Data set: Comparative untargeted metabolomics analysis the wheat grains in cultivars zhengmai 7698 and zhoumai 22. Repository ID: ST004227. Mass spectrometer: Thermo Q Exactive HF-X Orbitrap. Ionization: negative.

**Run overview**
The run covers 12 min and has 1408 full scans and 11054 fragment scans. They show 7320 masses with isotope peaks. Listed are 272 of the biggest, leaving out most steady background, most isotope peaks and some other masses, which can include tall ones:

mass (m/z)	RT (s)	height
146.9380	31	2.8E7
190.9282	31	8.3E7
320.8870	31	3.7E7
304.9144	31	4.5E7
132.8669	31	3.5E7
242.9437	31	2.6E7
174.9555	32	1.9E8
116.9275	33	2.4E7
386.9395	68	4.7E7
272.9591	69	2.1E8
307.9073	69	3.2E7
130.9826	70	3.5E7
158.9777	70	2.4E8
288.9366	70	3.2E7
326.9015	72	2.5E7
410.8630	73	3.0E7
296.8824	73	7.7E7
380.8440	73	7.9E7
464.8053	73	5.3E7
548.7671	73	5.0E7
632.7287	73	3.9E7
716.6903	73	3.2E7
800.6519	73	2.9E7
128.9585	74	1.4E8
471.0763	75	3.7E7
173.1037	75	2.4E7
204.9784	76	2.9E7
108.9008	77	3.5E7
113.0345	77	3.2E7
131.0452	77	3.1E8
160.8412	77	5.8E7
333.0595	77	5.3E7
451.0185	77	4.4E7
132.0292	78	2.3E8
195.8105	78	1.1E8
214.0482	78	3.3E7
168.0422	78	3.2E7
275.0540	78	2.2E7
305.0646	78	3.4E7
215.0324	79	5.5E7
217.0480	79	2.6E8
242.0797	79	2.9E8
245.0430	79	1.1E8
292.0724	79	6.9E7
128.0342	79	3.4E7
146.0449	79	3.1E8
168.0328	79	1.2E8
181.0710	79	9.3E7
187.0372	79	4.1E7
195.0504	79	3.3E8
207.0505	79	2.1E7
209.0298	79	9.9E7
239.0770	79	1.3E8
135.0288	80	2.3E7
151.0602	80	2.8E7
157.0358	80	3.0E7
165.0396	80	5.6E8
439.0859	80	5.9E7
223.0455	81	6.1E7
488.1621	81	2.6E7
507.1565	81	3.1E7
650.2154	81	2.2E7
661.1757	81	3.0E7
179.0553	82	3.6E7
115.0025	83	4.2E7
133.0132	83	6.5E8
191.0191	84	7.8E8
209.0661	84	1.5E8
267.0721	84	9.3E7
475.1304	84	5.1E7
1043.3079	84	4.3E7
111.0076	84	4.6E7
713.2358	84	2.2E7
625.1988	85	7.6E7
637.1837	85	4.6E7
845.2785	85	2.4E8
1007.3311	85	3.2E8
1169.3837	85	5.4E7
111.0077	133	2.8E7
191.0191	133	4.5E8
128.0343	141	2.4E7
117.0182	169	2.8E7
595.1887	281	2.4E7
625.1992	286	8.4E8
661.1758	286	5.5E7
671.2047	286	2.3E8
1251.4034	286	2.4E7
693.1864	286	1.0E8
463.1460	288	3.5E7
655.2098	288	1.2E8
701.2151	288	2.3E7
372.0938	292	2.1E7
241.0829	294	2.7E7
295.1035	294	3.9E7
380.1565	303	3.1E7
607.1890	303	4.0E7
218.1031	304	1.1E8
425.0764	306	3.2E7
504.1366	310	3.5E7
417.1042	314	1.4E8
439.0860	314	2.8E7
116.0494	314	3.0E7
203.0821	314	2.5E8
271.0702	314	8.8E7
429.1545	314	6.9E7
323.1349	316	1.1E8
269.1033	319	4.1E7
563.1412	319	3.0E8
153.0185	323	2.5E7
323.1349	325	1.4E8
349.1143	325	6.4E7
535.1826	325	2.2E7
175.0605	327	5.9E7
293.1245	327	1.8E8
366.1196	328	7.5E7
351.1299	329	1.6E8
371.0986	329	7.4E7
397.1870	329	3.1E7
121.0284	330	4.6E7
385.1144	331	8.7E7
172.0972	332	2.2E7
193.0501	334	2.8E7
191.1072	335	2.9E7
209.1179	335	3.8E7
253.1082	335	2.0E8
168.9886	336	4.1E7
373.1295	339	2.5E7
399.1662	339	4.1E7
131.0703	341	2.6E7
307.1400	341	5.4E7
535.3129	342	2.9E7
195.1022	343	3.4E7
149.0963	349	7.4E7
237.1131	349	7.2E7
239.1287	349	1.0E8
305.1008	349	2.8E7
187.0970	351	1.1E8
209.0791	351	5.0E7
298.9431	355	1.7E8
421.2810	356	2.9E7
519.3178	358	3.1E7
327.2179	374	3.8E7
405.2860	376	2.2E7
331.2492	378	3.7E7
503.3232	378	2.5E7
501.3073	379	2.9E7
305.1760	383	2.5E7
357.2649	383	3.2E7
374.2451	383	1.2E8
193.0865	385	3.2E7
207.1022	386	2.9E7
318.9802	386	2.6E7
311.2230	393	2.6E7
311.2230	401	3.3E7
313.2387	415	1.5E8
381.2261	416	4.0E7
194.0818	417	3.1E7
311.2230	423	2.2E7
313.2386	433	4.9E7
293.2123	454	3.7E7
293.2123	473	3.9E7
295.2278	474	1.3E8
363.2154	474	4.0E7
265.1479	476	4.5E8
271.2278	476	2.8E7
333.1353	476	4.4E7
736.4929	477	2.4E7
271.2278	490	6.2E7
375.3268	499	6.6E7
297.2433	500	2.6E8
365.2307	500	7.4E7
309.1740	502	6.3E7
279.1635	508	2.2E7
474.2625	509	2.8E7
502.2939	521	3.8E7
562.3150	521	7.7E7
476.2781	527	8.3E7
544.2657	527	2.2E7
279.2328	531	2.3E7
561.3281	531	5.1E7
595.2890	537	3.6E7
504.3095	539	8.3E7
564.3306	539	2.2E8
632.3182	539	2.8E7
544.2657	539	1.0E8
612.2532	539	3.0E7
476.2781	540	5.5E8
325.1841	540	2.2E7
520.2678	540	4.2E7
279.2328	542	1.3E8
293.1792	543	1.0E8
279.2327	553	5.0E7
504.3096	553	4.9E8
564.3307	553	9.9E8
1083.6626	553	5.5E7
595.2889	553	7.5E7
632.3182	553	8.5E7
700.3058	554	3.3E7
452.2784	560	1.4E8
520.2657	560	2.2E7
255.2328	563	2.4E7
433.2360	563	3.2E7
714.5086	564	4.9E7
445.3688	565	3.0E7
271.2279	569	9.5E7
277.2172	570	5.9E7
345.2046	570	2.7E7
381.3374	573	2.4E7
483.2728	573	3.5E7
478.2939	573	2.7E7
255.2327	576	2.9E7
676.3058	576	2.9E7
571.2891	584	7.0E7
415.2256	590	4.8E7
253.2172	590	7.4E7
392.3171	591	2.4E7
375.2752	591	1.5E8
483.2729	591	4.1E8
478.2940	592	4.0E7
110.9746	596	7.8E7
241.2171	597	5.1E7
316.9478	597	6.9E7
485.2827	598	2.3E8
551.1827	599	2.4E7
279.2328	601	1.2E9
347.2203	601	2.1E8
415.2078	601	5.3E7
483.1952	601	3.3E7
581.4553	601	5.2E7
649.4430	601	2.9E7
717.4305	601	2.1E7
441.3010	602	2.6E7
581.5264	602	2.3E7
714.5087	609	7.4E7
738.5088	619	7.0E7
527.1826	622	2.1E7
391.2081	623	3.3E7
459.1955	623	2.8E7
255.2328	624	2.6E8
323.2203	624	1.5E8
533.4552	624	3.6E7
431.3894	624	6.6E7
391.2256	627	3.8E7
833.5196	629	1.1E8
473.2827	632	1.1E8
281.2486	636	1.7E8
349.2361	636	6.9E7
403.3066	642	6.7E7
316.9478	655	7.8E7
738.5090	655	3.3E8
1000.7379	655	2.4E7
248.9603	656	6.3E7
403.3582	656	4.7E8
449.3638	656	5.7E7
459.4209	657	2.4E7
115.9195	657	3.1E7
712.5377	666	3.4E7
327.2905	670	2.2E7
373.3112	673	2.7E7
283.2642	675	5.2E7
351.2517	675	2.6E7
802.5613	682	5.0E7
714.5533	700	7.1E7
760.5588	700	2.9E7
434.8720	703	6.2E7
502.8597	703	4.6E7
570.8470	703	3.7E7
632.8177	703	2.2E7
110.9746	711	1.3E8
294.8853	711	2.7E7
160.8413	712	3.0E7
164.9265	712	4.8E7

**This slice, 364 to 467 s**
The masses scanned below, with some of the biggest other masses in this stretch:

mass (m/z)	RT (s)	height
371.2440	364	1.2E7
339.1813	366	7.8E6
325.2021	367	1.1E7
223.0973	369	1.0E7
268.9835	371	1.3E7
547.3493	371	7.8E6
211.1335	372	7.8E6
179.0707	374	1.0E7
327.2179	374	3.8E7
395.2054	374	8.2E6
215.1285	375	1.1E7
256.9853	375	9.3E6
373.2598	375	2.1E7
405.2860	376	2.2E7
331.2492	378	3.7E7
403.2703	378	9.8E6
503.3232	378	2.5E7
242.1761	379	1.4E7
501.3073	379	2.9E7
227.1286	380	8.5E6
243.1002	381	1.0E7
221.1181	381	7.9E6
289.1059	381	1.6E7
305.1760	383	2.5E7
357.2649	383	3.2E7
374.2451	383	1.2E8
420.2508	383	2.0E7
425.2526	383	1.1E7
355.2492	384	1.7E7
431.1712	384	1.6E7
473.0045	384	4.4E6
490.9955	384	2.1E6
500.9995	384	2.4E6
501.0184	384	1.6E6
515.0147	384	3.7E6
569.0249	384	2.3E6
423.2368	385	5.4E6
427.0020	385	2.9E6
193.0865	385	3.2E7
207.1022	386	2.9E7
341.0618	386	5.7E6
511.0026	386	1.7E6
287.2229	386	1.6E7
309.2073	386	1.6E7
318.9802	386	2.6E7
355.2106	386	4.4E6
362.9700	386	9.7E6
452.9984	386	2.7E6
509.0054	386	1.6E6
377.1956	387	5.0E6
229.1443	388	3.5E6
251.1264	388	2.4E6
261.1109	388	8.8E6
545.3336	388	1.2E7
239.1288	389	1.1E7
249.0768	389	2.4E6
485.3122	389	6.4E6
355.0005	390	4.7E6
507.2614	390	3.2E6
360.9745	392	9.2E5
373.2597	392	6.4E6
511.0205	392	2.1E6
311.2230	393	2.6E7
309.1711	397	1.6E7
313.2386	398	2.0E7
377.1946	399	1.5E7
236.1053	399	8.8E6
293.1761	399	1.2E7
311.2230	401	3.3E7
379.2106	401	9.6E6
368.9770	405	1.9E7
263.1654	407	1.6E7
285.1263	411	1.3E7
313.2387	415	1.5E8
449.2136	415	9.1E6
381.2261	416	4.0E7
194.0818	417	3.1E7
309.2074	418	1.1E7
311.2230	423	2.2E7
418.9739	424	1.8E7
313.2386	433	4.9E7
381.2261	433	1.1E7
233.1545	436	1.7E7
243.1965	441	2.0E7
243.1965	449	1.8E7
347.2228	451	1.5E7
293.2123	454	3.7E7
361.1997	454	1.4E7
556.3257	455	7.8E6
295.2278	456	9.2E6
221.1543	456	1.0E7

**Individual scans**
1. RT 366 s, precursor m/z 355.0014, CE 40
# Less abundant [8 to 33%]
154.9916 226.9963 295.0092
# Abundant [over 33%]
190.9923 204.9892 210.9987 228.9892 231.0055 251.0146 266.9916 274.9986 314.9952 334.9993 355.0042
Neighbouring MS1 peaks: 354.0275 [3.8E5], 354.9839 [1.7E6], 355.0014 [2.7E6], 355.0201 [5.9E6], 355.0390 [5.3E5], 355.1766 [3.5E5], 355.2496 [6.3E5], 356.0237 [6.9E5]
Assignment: Reads as cobalt adduct ion (CoC9H16N2O7S-). Estimated probability 0.51. The spectrum may be mixed.

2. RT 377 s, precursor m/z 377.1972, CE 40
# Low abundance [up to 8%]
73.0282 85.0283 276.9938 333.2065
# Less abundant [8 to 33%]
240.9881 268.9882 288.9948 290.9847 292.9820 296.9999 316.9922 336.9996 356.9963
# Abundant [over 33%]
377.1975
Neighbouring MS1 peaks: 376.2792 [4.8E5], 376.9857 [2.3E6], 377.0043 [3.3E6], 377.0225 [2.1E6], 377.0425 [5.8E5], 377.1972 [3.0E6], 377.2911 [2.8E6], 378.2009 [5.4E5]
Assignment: No annotation. The spectrum may be mixed.

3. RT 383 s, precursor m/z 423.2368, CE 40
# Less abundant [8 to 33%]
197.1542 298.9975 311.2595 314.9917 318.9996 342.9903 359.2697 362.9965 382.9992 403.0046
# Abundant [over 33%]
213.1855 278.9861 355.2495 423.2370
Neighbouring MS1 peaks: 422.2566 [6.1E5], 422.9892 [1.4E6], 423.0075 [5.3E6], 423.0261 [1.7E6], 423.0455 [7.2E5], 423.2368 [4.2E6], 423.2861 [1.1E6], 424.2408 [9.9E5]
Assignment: No annotation. The spectrum may be mixed.

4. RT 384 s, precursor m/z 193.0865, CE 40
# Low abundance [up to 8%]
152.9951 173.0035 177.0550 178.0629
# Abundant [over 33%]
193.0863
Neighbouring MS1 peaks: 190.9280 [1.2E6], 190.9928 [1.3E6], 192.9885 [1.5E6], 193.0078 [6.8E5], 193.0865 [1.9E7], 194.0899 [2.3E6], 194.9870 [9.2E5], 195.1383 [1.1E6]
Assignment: Ion C11H13O3-, likely [M-H]- of C11H14O3; structure open. A better scan would help confirm this. Estimated probability 0.84.
Peak formulas, by exact mass: 177.0550 = C10H9O3- (CH4 lost); 178.0629 = C10H10O3-•; 193.0863 = precursor

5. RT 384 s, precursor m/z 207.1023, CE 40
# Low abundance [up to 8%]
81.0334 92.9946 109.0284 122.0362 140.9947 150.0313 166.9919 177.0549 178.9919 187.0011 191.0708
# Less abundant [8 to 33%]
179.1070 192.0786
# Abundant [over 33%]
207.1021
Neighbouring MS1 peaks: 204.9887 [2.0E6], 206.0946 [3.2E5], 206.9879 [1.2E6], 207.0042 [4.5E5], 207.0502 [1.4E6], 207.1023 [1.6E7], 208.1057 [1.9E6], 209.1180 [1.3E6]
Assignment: Ion formula probably C12H15O3-. Estimated probability 0.79.
Peak formulas, by exact mass: 81.0334 = C5H5O-; 109.0284 = C6H5O2- (C6H10O lost); 122.0362 = C7H6O2-•; 150.0313 = C8H6O3-•; 177.0549 = C10H9O3- (C2H6 lost); 179.1070 = C11H15O2- (CO lost); 191.0708 = C11H11O3- (CH4 lost); 192.0786 = C11H12O3-•; 207.1021 = precursor

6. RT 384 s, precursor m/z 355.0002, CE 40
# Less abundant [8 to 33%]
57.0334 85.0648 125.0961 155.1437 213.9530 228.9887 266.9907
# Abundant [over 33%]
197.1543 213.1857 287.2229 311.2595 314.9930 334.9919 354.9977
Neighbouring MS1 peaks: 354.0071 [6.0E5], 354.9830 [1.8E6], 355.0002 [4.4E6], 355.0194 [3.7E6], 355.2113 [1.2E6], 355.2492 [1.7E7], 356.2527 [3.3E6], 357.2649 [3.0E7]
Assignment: Precursor loses HF to 334.9919. The spectrum may be mixed.

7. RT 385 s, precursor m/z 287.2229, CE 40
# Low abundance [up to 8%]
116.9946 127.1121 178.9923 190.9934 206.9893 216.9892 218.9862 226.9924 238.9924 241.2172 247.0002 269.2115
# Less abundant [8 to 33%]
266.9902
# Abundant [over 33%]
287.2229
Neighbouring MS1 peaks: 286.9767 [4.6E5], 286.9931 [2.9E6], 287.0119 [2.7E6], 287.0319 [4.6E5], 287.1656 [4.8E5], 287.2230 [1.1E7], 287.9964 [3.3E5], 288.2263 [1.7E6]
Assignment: Precursor loses H2O to 269.2115.

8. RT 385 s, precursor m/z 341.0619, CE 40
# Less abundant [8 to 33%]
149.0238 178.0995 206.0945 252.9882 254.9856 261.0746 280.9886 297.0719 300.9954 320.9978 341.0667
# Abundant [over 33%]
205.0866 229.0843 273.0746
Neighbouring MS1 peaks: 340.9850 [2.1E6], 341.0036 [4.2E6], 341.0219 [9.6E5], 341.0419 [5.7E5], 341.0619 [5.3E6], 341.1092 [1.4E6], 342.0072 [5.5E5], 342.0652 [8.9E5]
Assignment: Unassigned. The spectrum may be mixed.

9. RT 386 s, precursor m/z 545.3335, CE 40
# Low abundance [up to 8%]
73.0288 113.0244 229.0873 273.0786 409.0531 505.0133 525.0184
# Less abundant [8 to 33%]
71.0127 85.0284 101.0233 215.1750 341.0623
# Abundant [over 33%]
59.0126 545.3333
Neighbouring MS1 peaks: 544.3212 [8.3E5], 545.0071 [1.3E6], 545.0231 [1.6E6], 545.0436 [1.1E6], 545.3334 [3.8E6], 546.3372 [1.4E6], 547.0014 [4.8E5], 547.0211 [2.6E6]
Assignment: Unassigned. The spectrum may be mixed.

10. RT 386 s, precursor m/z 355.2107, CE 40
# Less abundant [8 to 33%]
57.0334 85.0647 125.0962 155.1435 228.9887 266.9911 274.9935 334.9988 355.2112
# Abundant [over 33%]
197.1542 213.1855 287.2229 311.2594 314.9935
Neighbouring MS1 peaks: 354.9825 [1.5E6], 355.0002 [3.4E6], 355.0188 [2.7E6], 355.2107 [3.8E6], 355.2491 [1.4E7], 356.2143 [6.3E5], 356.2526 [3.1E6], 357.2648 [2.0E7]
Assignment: Ion formula probably C17H32NaO6-. This ion alone may not settle the call. The spectrum may be mixed.

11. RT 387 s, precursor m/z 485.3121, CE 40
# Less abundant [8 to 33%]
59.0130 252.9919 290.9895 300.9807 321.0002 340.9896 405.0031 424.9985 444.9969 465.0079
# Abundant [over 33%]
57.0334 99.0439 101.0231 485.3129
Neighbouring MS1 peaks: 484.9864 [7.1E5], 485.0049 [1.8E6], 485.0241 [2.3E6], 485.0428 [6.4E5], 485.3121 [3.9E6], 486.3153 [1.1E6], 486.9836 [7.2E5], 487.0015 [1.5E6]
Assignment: Unknown. The spectrum may be mixed.

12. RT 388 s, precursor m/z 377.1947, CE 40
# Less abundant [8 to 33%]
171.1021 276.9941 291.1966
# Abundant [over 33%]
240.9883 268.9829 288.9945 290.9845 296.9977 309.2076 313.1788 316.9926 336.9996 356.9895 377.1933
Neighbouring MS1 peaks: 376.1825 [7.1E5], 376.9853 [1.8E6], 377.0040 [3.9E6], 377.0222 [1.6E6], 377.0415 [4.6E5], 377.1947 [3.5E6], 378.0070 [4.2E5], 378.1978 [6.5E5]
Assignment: Composition C19H30NaO6-; not identified further. This ion alone may not settle the call. Much of the strong signal is not assigned to this ion. The spectrum may be mixed.

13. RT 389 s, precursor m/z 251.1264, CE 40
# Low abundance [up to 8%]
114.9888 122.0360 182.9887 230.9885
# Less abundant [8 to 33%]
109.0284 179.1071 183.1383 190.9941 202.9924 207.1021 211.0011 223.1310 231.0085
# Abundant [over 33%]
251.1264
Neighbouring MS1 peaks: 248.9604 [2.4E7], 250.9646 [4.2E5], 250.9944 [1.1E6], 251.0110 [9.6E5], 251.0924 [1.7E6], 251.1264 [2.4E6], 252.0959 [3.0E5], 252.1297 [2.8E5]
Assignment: Unassigned. The spectrum may be mixed.

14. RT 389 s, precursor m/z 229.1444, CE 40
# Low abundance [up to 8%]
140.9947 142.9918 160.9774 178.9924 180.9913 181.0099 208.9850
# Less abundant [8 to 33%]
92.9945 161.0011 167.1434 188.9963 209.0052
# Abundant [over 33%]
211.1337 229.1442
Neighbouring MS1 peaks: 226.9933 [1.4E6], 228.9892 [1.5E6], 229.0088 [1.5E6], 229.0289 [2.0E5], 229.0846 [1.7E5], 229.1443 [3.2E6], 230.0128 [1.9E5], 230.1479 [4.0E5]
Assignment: Composition C12H21O4-; not identified further. The spectrum may be mixed.

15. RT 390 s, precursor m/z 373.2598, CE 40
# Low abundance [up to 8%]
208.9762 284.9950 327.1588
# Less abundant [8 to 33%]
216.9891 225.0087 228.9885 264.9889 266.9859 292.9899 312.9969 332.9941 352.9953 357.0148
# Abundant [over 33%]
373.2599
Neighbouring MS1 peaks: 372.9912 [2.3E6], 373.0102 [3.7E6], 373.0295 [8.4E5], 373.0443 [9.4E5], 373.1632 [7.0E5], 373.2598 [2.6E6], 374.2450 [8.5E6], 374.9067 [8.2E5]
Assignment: Unassigned. The spectrum may be mixed.

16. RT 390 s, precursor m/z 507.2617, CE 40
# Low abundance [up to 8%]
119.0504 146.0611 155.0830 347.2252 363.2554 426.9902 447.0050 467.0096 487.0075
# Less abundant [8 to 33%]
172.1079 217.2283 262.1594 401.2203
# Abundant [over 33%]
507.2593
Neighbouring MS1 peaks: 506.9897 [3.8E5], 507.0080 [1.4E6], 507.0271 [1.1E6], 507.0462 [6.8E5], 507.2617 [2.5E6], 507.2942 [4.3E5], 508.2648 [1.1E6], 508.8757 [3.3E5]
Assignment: Ion formula probably C28H35N4O5-. The spectrum may be mixed.

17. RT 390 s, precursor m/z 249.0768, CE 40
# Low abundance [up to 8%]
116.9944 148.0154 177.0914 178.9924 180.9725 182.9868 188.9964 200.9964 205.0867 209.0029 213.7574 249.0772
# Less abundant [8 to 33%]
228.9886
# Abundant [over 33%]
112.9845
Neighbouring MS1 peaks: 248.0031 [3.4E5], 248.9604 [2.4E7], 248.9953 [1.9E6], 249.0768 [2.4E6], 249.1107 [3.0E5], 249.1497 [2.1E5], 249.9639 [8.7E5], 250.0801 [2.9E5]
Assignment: Ion C13H13O5-, likely [M-H]- of C13H14O5; structure open. Much of the strong signal is not assigned to this ion. The spectrum may be mixed.

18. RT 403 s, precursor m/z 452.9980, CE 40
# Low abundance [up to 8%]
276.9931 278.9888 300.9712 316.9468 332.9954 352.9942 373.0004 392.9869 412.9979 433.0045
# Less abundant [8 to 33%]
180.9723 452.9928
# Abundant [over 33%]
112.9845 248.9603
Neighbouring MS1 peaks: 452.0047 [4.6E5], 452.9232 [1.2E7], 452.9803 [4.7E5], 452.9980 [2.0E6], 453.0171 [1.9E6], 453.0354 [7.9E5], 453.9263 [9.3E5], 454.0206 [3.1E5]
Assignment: Reads as inorganic or metal-containing ion. Estimated probability 0.80. The spectrum may be mixed.

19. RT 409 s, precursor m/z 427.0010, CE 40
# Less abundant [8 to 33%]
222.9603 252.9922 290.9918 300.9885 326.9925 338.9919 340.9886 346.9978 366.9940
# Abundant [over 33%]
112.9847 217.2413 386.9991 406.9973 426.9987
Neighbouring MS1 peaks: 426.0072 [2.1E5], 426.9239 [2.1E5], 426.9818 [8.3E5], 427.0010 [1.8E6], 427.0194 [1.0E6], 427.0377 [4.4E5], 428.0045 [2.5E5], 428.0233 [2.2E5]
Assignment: Reads as metal adduct ion. Estimated probability 0.52. The spectrum may be mixed.

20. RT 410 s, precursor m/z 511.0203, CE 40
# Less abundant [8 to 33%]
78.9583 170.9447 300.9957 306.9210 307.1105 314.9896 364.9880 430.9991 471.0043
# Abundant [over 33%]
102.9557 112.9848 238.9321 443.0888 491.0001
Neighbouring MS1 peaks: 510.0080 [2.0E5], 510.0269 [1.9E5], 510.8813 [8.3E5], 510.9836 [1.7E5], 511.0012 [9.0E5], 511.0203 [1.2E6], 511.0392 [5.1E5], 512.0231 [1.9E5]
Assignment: Reads as inorganic or metal-containing ion. A better scan would help confirm this. Estimated probability 0.78. The spectrum may be mixed.

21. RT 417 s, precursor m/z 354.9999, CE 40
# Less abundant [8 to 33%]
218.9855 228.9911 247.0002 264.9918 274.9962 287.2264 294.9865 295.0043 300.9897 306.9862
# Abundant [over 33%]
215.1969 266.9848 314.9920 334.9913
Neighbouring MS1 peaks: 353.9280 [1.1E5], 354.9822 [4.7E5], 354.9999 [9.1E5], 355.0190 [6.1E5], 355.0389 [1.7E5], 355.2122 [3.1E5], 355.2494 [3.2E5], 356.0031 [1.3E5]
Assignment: Precursor loses HF to 334.9913. The spectrum may be mixed.

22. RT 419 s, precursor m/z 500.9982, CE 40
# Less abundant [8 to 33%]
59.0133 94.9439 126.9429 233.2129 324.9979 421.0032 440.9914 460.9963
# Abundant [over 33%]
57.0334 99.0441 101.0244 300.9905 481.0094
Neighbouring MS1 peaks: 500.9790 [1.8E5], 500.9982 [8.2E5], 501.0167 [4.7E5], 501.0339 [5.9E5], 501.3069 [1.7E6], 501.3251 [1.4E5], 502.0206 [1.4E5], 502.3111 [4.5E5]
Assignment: No confident match or formula. The spectrum may be mixed.

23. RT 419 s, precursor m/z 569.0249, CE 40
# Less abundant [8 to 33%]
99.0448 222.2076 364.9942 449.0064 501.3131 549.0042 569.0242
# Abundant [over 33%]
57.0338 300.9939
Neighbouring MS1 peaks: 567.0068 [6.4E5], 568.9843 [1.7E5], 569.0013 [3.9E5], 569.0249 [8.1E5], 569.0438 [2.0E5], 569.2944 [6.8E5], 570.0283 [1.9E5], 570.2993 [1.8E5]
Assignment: Unknown. The spectrum may be mixed.

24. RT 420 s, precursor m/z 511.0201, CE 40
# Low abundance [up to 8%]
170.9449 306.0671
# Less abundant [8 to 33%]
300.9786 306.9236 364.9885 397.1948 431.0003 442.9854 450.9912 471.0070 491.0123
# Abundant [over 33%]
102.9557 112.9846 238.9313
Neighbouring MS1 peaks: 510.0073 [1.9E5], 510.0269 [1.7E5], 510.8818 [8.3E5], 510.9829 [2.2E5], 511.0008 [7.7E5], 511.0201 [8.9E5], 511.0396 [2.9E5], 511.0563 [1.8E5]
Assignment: Reads as inorganic or metal-containing ion. Estimated probability 0.80. The spectrum may be mixed.

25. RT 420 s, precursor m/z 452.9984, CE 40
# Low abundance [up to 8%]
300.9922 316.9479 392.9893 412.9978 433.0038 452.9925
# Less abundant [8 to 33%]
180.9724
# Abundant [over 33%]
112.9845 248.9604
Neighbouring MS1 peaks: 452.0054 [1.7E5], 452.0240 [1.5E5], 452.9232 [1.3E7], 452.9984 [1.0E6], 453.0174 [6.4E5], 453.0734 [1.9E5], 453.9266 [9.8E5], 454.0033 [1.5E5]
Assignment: Reads as inorganic or metal-containing ion. Estimated probability 0.80. The spectrum may be mixed.

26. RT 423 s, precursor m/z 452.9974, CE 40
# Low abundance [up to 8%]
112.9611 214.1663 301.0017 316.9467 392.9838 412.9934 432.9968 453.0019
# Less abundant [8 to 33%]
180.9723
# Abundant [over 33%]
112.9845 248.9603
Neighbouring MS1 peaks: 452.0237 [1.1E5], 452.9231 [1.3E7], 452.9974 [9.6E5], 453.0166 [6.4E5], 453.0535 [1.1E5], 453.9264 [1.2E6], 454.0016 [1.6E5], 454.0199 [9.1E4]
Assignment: Reads as inorganic or metal-containing ion. Estimated probability 0.80. The spectrum may be mixed.

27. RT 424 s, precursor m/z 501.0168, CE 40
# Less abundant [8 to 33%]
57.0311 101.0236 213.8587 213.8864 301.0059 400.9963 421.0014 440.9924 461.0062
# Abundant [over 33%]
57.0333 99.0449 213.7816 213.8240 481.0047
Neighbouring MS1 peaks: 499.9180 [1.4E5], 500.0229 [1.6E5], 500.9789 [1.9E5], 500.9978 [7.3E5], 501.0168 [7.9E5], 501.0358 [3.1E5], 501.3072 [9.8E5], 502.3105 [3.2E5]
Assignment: Unknown. The spectrum may be mixed.

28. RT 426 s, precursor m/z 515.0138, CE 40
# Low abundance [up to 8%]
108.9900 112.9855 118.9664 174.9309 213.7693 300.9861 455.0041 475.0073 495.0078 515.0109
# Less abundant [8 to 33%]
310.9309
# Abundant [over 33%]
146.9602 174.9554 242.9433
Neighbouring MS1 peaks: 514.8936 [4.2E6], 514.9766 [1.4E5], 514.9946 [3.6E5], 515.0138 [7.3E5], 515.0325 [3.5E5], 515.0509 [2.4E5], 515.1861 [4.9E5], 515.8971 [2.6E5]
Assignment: Reads as inorganic or metal-containing ion. Estimated probability 0.80. The spectrum may be mixed.

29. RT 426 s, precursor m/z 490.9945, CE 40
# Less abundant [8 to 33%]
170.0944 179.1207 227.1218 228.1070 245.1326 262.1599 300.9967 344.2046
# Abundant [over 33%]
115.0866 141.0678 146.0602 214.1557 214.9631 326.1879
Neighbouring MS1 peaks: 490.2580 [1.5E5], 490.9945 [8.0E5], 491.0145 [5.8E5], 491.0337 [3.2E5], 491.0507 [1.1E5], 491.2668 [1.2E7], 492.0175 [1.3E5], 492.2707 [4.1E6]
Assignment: No annotation. The spectrum may be mixed.

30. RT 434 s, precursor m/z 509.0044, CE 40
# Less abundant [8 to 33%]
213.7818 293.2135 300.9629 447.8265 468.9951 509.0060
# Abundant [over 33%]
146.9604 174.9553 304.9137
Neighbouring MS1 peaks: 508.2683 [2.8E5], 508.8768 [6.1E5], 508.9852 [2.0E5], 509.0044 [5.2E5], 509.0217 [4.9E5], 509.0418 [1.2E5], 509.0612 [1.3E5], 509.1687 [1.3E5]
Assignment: Reads as inorganic or metal-containing ion. Estimated probability 0.80. The spectrum may be mixed.

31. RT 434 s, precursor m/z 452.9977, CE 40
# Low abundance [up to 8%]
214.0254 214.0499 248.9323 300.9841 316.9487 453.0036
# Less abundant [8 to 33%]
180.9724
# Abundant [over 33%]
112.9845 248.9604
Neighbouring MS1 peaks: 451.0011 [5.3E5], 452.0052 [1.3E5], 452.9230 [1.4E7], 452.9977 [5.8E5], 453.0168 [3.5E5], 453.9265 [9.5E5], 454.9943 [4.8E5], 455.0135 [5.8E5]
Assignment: Reads as inorganic or metal-containing ion. Estimated probability 0.80. The spectrum may be mixed.

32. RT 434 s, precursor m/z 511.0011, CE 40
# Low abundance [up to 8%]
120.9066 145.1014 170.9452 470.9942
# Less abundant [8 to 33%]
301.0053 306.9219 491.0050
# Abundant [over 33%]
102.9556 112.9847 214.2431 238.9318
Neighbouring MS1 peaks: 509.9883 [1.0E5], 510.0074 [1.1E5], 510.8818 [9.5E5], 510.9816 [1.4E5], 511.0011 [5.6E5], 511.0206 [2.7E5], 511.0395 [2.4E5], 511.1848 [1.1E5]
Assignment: Reads as inorganic or metal-containing ion. A better scan would help confirm this. Estimated probability 0.78. The spectrum may be mixed.

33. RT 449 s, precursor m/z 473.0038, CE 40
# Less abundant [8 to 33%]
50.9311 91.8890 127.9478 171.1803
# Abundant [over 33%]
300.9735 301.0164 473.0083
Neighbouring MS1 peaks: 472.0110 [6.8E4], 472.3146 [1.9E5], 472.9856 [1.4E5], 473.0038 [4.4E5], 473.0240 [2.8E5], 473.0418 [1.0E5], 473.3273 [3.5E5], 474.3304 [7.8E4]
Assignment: Reads as inorganic or metal-containing ion. Estimated probability 0.65. The spectrum may be mixed.

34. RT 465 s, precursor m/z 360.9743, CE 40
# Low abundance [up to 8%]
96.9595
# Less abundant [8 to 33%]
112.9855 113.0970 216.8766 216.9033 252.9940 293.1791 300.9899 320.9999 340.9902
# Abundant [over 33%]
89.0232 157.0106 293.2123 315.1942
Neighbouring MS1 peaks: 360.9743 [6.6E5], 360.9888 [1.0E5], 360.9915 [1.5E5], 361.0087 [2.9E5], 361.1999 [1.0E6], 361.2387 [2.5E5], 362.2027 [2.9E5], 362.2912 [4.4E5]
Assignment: No confident match or formula. The spectrum may be mixed.

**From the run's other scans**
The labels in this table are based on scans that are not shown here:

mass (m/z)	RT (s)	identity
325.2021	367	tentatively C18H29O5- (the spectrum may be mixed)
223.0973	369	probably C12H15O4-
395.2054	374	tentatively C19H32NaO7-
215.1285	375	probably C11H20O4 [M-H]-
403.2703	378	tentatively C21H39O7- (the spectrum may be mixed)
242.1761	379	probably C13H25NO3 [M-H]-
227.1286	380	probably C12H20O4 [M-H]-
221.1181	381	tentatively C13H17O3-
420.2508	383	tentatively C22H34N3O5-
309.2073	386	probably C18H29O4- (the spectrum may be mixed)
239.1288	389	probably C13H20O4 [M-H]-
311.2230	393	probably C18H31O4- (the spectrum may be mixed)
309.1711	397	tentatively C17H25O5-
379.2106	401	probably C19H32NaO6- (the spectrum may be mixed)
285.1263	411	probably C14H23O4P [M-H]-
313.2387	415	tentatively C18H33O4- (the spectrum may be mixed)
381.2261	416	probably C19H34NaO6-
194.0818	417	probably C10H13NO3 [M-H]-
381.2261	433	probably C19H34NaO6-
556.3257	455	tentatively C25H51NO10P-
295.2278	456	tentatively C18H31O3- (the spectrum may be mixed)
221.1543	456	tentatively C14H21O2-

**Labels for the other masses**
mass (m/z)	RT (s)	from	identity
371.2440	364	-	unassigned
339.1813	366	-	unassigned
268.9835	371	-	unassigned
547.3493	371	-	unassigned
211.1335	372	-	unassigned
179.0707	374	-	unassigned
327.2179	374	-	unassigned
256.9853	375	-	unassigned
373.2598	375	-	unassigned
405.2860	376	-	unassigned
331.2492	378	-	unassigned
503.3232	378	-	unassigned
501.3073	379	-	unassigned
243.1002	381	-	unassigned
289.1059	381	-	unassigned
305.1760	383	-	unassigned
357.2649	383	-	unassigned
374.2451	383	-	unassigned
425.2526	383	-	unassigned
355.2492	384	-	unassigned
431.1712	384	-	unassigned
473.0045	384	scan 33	probably an inorganic or metal-containing ion
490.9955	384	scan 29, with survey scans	probably an isotope peak of 488.9987
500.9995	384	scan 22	unassigned
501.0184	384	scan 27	unassigned
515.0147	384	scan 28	probably an inorganic or metal-containing ion
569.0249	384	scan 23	unassigned
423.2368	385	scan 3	unassigned
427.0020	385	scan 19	probably a metal adduct ion
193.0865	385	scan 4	probably C11H14O3 [M-H]-
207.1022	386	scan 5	tentatively C12H15O3-
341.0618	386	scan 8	unassigned
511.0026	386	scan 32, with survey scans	probably an isotope peak of 509.0054
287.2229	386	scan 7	unassigned
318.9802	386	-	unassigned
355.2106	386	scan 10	tentatively C17H32NaO6- (the spectrum may be mixed)
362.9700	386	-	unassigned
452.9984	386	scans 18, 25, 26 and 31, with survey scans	probably an isotope peak of 451.0020
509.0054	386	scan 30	probably an inorganic or metal-containing ion
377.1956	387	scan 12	probably C19H30NaO6- (the spectrum may be mixed)
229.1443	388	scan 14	probably C12H21O4- (the spectrum may be mixed)
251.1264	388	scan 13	unassigned
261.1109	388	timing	probably [M+Na-2H]- of the molecule that gives 239.1288 (C13H20O4)
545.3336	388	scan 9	unassigned
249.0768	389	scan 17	probably C13H14O5 [M-H]- (the spectrum may be mixed)
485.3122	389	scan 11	unassigned
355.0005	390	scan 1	probably a cobalt adduct ion
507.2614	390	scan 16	tentatively C28H35N4O5- (the spectrum may be mixed)
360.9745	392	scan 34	unassigned
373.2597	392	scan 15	unassigned
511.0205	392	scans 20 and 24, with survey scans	probably an isotope peak of 509.0241
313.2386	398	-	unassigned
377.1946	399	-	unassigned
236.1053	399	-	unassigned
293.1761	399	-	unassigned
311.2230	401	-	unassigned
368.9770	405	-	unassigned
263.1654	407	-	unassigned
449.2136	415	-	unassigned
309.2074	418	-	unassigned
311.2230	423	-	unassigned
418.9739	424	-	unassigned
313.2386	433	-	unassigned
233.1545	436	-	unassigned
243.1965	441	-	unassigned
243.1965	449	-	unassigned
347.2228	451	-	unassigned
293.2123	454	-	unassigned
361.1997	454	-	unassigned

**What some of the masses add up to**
- At 389 s, 2 masses probably come from one molecule, C13H20O4: 239.1288 [M-H]- and 261.1109 [M+Na-2H]-.